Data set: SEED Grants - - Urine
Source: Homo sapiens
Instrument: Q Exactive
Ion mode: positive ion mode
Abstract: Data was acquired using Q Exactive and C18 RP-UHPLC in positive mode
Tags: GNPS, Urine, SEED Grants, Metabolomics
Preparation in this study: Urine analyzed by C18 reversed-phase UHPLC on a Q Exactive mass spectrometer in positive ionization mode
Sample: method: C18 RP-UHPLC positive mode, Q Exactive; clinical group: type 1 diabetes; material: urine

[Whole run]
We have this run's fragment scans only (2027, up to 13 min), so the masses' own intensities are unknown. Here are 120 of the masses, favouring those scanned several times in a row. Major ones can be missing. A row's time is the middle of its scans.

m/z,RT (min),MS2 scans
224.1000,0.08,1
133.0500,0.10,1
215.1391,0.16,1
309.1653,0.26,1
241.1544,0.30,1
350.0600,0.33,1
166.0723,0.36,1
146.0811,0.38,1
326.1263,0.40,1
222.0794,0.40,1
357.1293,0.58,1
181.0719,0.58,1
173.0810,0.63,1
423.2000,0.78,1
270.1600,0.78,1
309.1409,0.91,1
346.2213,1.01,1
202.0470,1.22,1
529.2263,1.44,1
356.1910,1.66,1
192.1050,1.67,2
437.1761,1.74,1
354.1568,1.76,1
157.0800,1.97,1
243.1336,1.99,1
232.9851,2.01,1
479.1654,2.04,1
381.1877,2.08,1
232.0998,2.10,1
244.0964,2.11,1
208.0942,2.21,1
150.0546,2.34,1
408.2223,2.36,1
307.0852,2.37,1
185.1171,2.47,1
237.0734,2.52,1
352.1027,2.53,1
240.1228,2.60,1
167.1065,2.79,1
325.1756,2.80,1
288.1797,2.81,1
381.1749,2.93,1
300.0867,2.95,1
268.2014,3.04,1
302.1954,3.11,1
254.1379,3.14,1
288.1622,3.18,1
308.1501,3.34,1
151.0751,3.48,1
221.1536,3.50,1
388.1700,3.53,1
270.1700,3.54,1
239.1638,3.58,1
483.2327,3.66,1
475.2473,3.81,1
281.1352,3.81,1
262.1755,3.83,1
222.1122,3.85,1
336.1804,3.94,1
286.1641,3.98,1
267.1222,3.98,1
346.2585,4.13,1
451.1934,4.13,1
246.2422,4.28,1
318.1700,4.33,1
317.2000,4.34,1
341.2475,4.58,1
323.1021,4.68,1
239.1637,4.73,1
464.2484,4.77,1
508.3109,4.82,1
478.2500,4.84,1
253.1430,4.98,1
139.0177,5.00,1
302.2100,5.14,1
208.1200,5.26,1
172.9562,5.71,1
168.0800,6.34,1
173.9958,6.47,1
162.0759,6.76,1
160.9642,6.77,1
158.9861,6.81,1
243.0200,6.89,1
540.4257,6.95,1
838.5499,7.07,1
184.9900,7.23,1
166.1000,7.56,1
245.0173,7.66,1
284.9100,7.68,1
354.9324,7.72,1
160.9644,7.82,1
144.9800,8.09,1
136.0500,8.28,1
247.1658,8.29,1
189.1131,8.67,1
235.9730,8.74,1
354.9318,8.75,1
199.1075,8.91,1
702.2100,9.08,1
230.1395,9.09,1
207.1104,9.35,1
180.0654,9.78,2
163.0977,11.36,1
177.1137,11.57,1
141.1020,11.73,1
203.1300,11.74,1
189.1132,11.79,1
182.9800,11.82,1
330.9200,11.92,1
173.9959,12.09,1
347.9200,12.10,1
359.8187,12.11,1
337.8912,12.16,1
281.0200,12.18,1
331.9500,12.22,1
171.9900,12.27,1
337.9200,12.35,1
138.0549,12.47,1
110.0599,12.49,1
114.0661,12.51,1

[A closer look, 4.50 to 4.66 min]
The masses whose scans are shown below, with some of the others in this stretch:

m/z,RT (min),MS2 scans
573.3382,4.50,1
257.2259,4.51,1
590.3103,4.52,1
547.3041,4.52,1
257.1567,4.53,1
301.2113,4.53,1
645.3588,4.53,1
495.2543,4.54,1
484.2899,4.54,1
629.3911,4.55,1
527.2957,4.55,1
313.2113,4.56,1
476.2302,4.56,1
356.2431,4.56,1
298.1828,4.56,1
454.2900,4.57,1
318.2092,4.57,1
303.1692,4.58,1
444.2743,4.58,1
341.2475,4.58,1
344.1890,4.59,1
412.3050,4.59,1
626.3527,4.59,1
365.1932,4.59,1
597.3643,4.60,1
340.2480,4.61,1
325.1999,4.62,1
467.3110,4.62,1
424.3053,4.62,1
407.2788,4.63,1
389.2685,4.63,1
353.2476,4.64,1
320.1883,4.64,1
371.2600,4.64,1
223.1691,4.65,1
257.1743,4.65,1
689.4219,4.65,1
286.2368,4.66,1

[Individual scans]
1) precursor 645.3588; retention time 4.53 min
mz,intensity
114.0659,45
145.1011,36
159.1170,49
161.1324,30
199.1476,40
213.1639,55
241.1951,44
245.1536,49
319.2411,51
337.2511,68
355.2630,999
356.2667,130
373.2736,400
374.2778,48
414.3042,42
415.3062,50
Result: Ranked ion formulas (unconfirmed): C31H53N2O12+ 0.17.

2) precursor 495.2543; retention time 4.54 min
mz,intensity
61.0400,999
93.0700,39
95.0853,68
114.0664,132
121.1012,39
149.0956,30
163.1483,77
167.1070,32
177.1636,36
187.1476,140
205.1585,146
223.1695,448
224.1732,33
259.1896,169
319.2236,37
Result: Low-mass fragments fit 163.1483 C12H19+, 95.0853 C7H11+.

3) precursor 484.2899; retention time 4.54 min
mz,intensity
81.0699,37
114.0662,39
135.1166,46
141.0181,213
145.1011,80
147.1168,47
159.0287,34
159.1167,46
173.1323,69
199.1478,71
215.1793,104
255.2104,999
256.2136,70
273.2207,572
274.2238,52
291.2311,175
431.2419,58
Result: Likely Androsterone glucuronide, CC12CCC3C(CCC4CC(OC5OC(C(=O)O)C(O)C(O)C5O)CCC43C)C1CCC2=O or a close isomer (C25H38O8, [M+NH4]+).
Peak assignments:
- 135.1166 C10H15+
- 141.0181 C6H5O4+
- 145.1011 C11H13+
- 147.1168 C11H15+
- 159.1167 C12H15+
- 173.1323 C13H17+
- 199.1478 C15H19+
- 215.1793 C16H23+
- 255.2104 C19H27+
- 273.2207 C19H29O+
- 291.2311 C19H31O2+
- 431.2419 C25H35O6+ loss of 2 H2O + NH3

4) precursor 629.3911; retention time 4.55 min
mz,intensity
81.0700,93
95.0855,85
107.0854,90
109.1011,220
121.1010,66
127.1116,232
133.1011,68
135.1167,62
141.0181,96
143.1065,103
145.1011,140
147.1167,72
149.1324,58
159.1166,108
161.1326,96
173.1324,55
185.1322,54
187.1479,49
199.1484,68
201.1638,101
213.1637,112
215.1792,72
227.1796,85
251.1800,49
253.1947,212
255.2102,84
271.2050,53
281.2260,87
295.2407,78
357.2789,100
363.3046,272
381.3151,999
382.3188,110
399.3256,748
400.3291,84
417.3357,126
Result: Likely formula C33H56O11 ([M+H]+, ion C33H57O11+). Class: Steroids and steroid derivatives.
Peak assignments:
- 81.0700 C6H9+
- 95.0855 C7H11+
- 107.0854 C8H11+
- 109.1011 C8H13+
- 121.1010 C9H13+
- 127.1116 C8H15O+
- 133.1011 C10H13+
- 135.1167 C10H15+
- 141.0181 C6H5O4+
- 143.1065 C8H15O2+
- 145.1011 C11H13+
- 147.1167 C11H15+
- 149.1324 C11H17+
- 159.1166 C12H15+
- 161.1326 C12H17+
- 173.1324 C13H17+
- 185.1322 C14H17+
- 187.1479 C14H19+
- 199.1484 C15H19+
- 201.1638 C15H21+
- 213.1637 C16H21+
- 215.1792 C16H23+
- 227.1796 C17H23+
- 251.1800 C19H23+
- 253.1947 C19H25+
- 255.2102 C19H27+
- 271.2050 C19H27O+
- 281.2260 C21H29+
- 295.2407 C22H31+
- 357.2789 C24H37O2+
- 399.3256 C27H43O2+
- 417.3357 C27H45O3+

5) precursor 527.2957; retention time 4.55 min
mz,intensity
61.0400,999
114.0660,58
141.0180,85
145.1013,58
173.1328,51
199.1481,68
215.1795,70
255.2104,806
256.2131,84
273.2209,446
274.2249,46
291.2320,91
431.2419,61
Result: Ranked ion formulas (unconfirmed): C26H43N2O9+ 0.45. Low-mass fragments fit 173.1328 C13H17+, 145.1013 C11H13+, 114.0660 C4H8N3O+.

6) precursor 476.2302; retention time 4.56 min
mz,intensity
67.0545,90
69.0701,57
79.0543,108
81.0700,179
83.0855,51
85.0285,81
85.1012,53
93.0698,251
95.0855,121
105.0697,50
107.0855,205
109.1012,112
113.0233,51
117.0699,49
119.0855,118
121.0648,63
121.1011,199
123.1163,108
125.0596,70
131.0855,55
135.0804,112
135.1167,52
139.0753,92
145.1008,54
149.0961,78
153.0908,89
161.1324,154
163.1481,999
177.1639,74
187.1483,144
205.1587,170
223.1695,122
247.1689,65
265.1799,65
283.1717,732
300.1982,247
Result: Ranked ion formulas (unconfirmed): C22H38NO8S+ 0.49. Losses from the precursor: C6H8O6 to 300.1982. Low-mass fragments fit 163.1481 C12H19+, 161.1324 C12H17+, 149.0961 C10H13O+, 145.1008 C11H13+, 135.1167 C10H15+, 135.0804 C9H11O+, 131.0855 C10H11+, 125.0596 C7H9O2+, 123.1163 C9H15+, 121.1011 C9H13+, 121.0648 C8H9O+, 119.0855 C9H11+, 113.0233 C5H5O3+, 109.1012 C8H13+, 107.0855 C8H11+, 95.0855 C7H11+, 93.0698 C7H9+, 85.1012 C6H13+, 85.0285 C4H5O2+, 83.0855 C6H11+, 81.0700 C6H9+, 79.0543 C6H7+, 69.0701 C5H9+, 67.0545 C5H7+.

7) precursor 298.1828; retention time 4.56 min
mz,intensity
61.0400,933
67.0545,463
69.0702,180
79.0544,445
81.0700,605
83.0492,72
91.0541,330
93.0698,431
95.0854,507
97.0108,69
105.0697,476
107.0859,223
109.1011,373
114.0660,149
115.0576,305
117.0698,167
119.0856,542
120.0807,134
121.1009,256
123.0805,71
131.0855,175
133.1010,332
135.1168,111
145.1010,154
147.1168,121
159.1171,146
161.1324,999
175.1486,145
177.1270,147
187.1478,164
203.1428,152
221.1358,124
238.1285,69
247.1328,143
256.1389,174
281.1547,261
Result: Best ion formula, uncertain: C16H28NO2S+. Another ion of the same compound would help confirm this.
Peak assignments:
- 67.0545 C5H7+
- 69.0702 C5H9+
- 79.0544 C6H7+
- 81.0700 C6H9+
- 83.0492 C5H7O+
- 91.0541 C7H7+
- 93.0698 C7H9+
- 95.0854 C7H11+
- 97.0108 C5H5S+
- 105.0697 C8H9+
- 107.0859 C8H11+
- 109.1011 C8H13+
- 115.0576 C6H11S+
- 117.0698 C9H9+
- 119.0856 C9H11+
- 120.0807 C8H10N+
- 121.1009 C9H13+
- 123.0805 C8H11O+
- 131.0855 C10H11+
- 133.1010 C10H13+
- 135.1168 C10H15+
- 145.1010 C11H13+
- 147.1168 C11H15+
- 159.1171 C12H15+
- 161.1324 C12H17+
- 175.1486 C13H19+
- 177.1270 C12H17O+
- 187.1478 C14H19+
- 203.1428 C14H19O+

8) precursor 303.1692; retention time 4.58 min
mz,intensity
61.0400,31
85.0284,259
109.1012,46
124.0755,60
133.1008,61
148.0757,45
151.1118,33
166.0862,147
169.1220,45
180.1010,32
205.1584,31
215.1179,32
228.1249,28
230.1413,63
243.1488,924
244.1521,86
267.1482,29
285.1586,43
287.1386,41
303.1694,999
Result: Likely formula C17H22N2O3 ([M+H]+, ion C17H23N2O3+). Class: Tetrapyrroles and derivatives. A better scan would help confirm this.
Ranked candidates for C17H22N2O3 [M+H]+:
- 0.24 CCC1=C(C)C(=O)NC1=Cc1[nH]c(C)c(CCC(=O)O)c1C
- 0.04 CCC1=C(CC)C(=Cc2[nH]cc(CCC(=O)O)c2C)NC1=O
- 0.04 CCC1=C(C)C(=O)NC1=Cc1cc(C)c(CCCC(=O)O)[nH]1
- 0.68 not listed
Peak assignments:
- 85.0284 C4H5O2+
- 109.1012 C8H13+
- 124.0755 C7H10NO+
- 133.1008 C10H13+
- 148.0757 C9H10NO+
- 166.0862 C9H12NO2+
- 169.1220 C10H17O2+
- 243.1488 C15H19N2O+ loss of C2H4O2
- 285.1586 C17H21N2O2+ loss of H2O
- 287.1386 C16H19N2O3+ loss of CH4
- 303.1694 C17H23N2O3+ (precursor)

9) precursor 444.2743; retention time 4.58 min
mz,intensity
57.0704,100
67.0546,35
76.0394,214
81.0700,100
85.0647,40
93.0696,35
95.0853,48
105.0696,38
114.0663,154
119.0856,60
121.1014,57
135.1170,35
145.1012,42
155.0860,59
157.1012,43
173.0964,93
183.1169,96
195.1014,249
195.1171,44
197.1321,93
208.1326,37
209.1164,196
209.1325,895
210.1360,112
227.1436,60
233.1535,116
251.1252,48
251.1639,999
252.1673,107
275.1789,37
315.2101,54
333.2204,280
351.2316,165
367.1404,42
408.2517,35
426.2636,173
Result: The ion is C26H38NO5+. Class: Steroids and steroid derivatives.
Peak assignments:
- 57.0704 C4H9+
- 76.0394 C2H6NO2+
- 81.0700 C6H9+
- 85.0647 C5H9O+
- 95.0853 C7H11+
- 119.0856 C9H11+
- 121.1014 C9H13+
- 145.1012 C11H13+
- 155.0860 C12H11+
- 157.1012 C12H13+
- 173.0964 C12H13O+
- 183.1169 C14H15+
- 195.1014 C11H15O3+
- 195.1171 C15H15+
- 197.1321 C15H17+
- 209.1164 C12H17O3+
- 209.1325 C16H17+
- 227.1436 C16H19O+
- 233.1535 C15H21O2+
- 251.1639 C15H23O3+
- 315.2101 C24H27+
- 333.2204 C24H29O+
- 351.2316 C24H31O2+ loss of C2H7NO3
- 426.2636 C26H36NO4+ loss of H2O

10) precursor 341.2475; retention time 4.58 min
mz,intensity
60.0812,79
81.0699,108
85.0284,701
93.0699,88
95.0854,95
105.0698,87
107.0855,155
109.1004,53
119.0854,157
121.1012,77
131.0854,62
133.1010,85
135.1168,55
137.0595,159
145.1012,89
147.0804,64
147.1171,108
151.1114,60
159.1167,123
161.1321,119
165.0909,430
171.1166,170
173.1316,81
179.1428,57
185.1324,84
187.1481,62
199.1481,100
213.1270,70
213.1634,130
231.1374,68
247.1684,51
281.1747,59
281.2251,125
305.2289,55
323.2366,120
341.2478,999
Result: Best ion formula, uncertain: C23H33O2+.
Peak assignments:
- 81.0699 C6H9+
- 85.0284 C4H5O2+
- 93.0699 C7H9+
- 95.0854 C7H11+
- 105.0698 C8H9+
- 107.0855 C8H11+
- 109.1004 C8H13+
- 119.0854 C9H11+
- 121.1012 C9H13+
- 131.0854 C10H11+
- 133.1010 C10H13+
- 135.1168 C10H15+
- 137.0595 C8H9O2+
- 145.1012 C11H13+
- 147.0804 C10H11O+
- 147.1171 C11H15+
- 151.1114 C10H15O+
- 159.1167 C12H15+
- 161.1321 C12H17+
- 165.0909 C10H13O2+
- 171.1166 C13H15+
- 173.1316 C13H17+
- 179.1428 C12H19O+
- 185.1324 C14H17+
- 187.1481 C14H19+
- 199.1481 C15H19+
- 213.1270 C15H17O+
- 213.1634 C16H21+
- 231.1374 C15H19O2+
- 247.1684 C16H23O2+ loss of C7H10
- 281.2251 C21H29+ loss of C2H4O2
- 323.2366 C23H31O+ loss of H2O
- 341.2478 C23H33O2+ (precursor)

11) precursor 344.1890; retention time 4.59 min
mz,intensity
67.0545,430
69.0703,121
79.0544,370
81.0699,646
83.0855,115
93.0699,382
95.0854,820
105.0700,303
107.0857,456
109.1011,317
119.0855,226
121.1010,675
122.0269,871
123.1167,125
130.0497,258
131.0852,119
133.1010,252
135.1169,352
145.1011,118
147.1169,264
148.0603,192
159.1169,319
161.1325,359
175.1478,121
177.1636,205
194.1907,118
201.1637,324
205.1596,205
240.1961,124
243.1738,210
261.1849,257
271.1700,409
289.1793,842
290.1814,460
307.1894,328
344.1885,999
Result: The ion is C17H30NO4S+. A better scan would help confirm this.
Peak assignments:
- 67.0545 C5H7+
- 69.0703 C5H9+
- 79.0544 C6H7+
- 81.0699 C6H9+
- 83.0855 C6H11+
- 93.0699 C7H9+
- 95.0854 C7H11+
- 105.0700 C8H9+
- 107.0857 C8H11+
- 109.1011 C8H13+
- 119.0855 C9H11+
- 121.1010 C9H13+
- 122.0269 C3H8NO2S+
- 123.1167 C9H15+
- 130.0497 C5H8NO3+
- 131.0852 C10H11+
- 133.1010 C10H13+
- 135.1169 C10H15+
- 145.1011 C11H13+
- 147.1169 C11H15+
- 148.0603 C5H10NO4+
- 159.1169 C12H15+
- 161.1325 C12H17+
- 175.1478 C13H19+
- 177.1636 C13H21+
- 194.1907 C13H24N+
- 201.1637 C15H21+
- 205.1596 C14H21O+
- 240.1961 C14H26NO2+
- 243.1738 C17H23O+
- 261.1849 C17H25O2+
- 344.1885 C17H30NO4S+ (precursor)

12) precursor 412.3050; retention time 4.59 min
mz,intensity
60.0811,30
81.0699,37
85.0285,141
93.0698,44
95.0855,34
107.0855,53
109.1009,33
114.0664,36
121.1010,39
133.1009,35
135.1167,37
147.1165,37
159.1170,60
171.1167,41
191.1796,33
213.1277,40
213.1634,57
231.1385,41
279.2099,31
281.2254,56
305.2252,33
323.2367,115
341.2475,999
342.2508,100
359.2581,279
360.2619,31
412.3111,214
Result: Tentatively Norcholic acid, CC(CC(=O)O)C1CCC2C3C(O)CC4CC(O)CCC4(C)C3CC(O)C12C (C23H38O5, [M+NH4]+). Class: Steroids and steroid derivatives.
Ranked candidates for C23H38O5 [M+NH4]+:
- 0.53 Norcholic acid, CC(CC(=O)O)C1CCC2C3C(O)CC4CC(O)CCC4(C)C3CC(O)C12C
- 0.08 CC(CCC(=O)O)C1CCC2C1C(O)CC1C2C(O)CC2CC(O)CCC21C
- 0.05 CC(CCC(=O)O)C1CCC2C3C(O)CC4CC(O)CCC4C3CC(O)C12C
- 0.04 Noravicholic acid, CC(CC(=O)O)C1C(O)CC2C3C(O)CC4CC(O)CCC4(C)C3CCC21C
- 0.04 CC(CCC(=O)O)C1C(O)CC2C1CCC1C2C(O)CC2CC(O)CCC21C
- 0.26 not listed
Peak assignments:
- 85.0285 C4H5O2+
- 93.0698 C7H9+
- 107.0855 C8H11+
- 159.1170 C12H15+
- 171.1167 C13H15+
- 213.1277 C15H17O+
- 213.1634 C16H21+
- 281.2254 C21H29+
- 323.2367 C23H31O+
- 341.2475 C23H33O2+
- 359.2581 C23H35O3+ loss of 2 H2O + NH3

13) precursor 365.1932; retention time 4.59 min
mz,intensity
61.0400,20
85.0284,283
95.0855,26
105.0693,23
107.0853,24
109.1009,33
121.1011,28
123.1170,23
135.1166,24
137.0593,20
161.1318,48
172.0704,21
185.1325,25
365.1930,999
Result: Likely formula C18H30O6 ([M+Na]+, ion C18H30NaO6+). A better scan would help confirm this.
Peak assignments:
- 85.0284 C4H5O2+
- 95.0855 C7H11+
- 105.0693 C8H9+
- 107.0853 C8H11+
- 109.1009 C8H13+
- 121.1011 C9H13+
- 123.1170 C9H15+
- 135.1166 C10H15+
- 137.0593 C8H9O2+
- 161.1318 C12H17+
- 185.1325 C14H17+
- 365.1930 C18H30NaO6+ (precursor)

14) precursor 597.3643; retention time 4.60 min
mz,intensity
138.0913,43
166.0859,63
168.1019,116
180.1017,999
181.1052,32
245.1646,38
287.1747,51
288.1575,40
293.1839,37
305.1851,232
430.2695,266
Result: Tentatively Stercobilinogen, CCC1C(=O)NC(Cc2[nH]c(Cc3[nH]c(CC4NC(=O)C(C)C4CC)c(C)c3CCC(=O)O)c(CCC(=O)O)c2C)C1C (C33H48N4O6, [M+H]+).
Ranked candidates for C33H48N4O6 [M+H]+:
- 0.60 Stercobilinogen, CCC1C(=O)NC(Cc2[nH]c(Cc3[nH]c(CC4NC(=O)C(C)C4CC)c(C)c3CCC(=O)O)c(CCC(=O)O)c2C)C1C
- 0.40 not listed
Peak assignments:
- 138.0913 C8H12NO+
- 166.0859 C9H12NO2+
- 168.1019 C9H14NO2+
- 180.1017 C10H14NO2+
- 287.1747 C17H23N2O2+
- 305.1851 C17H25N2O3+
- 430.2695 C24H36N3O4+

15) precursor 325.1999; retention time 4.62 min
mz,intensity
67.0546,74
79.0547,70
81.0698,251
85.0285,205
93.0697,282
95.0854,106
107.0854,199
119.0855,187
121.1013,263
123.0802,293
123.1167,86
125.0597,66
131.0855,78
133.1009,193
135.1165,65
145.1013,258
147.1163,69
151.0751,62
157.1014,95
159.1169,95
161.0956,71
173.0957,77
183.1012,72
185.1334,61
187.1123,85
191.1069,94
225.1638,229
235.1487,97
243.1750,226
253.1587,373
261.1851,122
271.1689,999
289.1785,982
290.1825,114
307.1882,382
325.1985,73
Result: The ion is C18H29O5+.
Peak assignments:
- 67.0546 C5H7+
- 79.0547 C6H7+
- 81.0698 C6H9+
- 85.0285 C4H5O2+
- 93.0697 C7H9+
- 95.0854 C7H11+
- 107.0854 C8H11+
- 119.0855 C9H11+
- 121.1013 C9H13+
- 123.0802 C8H11O+
- 123.1167 C9H15+
- 125.0597 C7H9O2+
- 131.0855 C10H11+
- 133.1009 C10H13+
- 135.1165 C10H15+
- 145.1013 C11H13+
- 147.1163 C11H15+
- 151.0751 C9H11O2+
- 157.1014 C12H13+
- 159.1169 C12H15+
- 161.0956 C11H13O+
- 173.0957 C12H13O+
- 183.1012 C10H15O3+
- 191.1069 C12H15O2+
- 225.1638 C17H21+
- 235.1487 C18H19+
- 243.1750 C17H23O+
- 253.1587 C18H21O+
- 261.1851 C17H25O2+ loss of CH2O2 + H2O
- 271.1689 C18H23O2+ loss of 3 H2O
- 289.1785 C18H25O3+ loss of 2 H2O
- 325.1985 C18H29O5+ (precursor)

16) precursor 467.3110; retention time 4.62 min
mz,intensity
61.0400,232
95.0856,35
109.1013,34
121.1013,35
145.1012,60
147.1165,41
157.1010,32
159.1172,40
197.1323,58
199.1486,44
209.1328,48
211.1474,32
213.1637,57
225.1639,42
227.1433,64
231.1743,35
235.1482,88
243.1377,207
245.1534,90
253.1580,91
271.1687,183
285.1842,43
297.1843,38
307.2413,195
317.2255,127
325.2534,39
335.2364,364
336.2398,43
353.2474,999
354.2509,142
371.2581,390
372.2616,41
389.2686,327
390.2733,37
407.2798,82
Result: Ranked ion formulas (unconfirmed): C25H43N2O6+ 0.71. Under C25H43N2O6+: fragment formulas: 407.2798 C24H39O5+, 389.2686 C24H37O4+, 371.2581 C24H35O3+, 353.2474 C24H33O2+, 335.2364 C24H31O+, 317.2255 C24H29+, 307.2413 C23H31+, 253.1580 C18H21O+, 245.1534 C16H21O2+, 243.1377 C16H19O2+, 235.1482 C18H19+, 227.1433 C16H19O+, 225.1639 C17H21+, 213.1637 C16H21+, 209.1328 C16H17+, 199.1486 C15H19+, 197.1323 C15H17+, 159.1172 C12H15+, 147.1165 C11H15+, 145.1012 C11H13+.

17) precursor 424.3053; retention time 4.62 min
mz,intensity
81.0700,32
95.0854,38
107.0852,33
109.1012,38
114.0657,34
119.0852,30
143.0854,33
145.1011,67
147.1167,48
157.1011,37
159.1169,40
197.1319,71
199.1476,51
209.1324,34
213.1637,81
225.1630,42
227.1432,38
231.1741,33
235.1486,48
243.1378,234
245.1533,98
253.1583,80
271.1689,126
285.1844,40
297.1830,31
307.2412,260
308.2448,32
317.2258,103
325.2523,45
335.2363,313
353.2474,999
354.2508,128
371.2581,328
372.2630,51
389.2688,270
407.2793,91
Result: Likely 3-alpha-7-beta-12-keto, CC(CCC(=O)O)C1CCC2C3C(O)CC4CC(O)CCC4(C)C3CC(=O)C12C (C24H38O5, [M+NH4]+).
Ranked candidates for C24H38O5 [M+NH4]+:
- 0.81 3-alpha-7-beta-12-keto, CC(CCC(=O)O)C1CCC2C3C(O)CC4CC(O)CCC4(C)C3CC(=O)C12C
- 0.19 not listed
Peak assignments:
- 145.1011 C11H13+
- 147.1167 C11H15+
- 159.1169 C12H15+
- 197.1319 C15H17+
- 199.1476 C15H19+
- 213.1637 C16H21+
- 225.1630 C17H21+
- 307.2412 C23H31+
- 325.2523 C23H33O+
- 335.2363 C24H31O+
- 353.2474 C24H33O2+
- 371.2581 C24H35O3+ loss of 2 H2O + NH3
- 389.2688 C24H37O4+ loss of H2O + NH3
- 407.2793 C24H39O5+ loss of NH3

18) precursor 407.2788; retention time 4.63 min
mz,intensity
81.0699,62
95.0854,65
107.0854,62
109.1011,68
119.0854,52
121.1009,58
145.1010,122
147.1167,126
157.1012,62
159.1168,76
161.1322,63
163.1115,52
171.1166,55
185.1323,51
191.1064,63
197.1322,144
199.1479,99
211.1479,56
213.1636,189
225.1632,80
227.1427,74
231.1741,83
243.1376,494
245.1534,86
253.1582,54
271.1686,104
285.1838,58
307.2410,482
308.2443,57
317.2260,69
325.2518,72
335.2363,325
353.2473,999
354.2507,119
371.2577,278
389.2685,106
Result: Comes out with scan 17, and together they fit one molecule, C24H38O5, as [M+NH4]+ there and [M+H]+ here. Level 2: 3-alpha-7-beta-12-keto | C24H38O5 | [M+H]+ | O=C(O)CCC(C)C1CCC2C3C(O)CC4CC(O)CCC4(C)C3CC(=O)C12C.
Peak assignments:
- 81.0699 C6H9+
- 95.0854 C7H11+
- 107.0854 C8H11+
- 109.1011 C8H13+
- 119.0854 C9H11+
- 121.1009 C9H13+
- 145.1010 C11H13+
- 147.1167 C11H15+
- 157.1012 C12H13+
- 159.1168 C12H15+
- 161.1322 C12H17+
- 163.1115 C11H15O+
- 171.1166 C13H15+
- 185.1323 C14H17+
- 191.1064 C12H15O2+
- 197.1322 C15H17+
- 199.1479 C15H19+
- 211.1479 C16H19+
- 213.1636 C16H21+
- 231.1741 C16H23O+
- 245.1534 C16H21O2+
- 307.2410 C23H31+
- 317.2260 C24H29+
- 325.2518 C23H33O+
- 335.2363 C24H31O+
- 353.2473 C24H33O2+ loss of 3 H2O
- 371.2577 C24H35O3+ loss of 2 H2O
- 389.2685 C24H37O4+ loss of H2O

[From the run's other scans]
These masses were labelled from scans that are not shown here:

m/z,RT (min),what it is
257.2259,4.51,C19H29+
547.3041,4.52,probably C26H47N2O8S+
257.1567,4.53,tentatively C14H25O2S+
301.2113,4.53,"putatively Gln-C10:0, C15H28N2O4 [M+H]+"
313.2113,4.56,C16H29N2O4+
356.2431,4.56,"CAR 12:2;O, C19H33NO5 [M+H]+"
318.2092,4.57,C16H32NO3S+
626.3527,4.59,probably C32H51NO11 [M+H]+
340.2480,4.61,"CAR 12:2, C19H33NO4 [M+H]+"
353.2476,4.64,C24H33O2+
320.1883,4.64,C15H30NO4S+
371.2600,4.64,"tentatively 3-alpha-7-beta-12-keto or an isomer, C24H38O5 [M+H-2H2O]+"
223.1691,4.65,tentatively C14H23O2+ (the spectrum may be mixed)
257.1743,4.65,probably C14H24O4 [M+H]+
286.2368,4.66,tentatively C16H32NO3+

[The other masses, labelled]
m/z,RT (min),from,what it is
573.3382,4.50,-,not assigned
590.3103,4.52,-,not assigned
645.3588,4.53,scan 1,not assigned
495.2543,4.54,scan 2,not assigned
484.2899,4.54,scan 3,"likely Androsterone glucuronide or an isomer, C25H38O8 [M+NH4]+"
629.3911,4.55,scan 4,probably C33H56O11 [M+H]+
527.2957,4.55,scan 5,not assigned
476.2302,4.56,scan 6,not assigned
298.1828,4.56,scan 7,tentatively C16H28NO2S+
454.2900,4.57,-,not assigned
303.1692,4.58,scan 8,probably C17H22N2O3 [M+H]+
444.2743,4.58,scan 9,C26H38NO5+
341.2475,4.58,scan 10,tentatively C23H33O2+
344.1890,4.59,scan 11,probably C17H30NO4S+
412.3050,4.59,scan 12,"tentatively Norcholic acid, C23H38O5 [M+NH4]+"
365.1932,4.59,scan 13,probably C18H30O6 [M+Na]+
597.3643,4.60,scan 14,"tentatively Stercobilinogen, C33H48N4O6 [M+H]+"
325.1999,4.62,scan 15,C18H29O5+
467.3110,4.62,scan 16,not assigned
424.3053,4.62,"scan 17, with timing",probably [M+NH4]+ of the molecule that gives 407.2788 (putatively 3-alpha-7-beta-12-keto)
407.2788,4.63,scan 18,"putatively 3-alpha-7-beta-12-keto, C24H38O5 [M+H]+"
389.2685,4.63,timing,probably [M+H-H2O]+ of the molecule that gives 407.2788 (putatively 3-alpha-7-beta-12-keto)
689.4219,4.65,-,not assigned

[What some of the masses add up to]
- At 4.63 min, 3 masses probably come from one molecule, putatively 3-alpha-7-beta-12-keto (C24H38O5): 407.2788 [M+H]+, 424.3053 [M+NH4]+ and 389.2685 [M+H-H2O]+.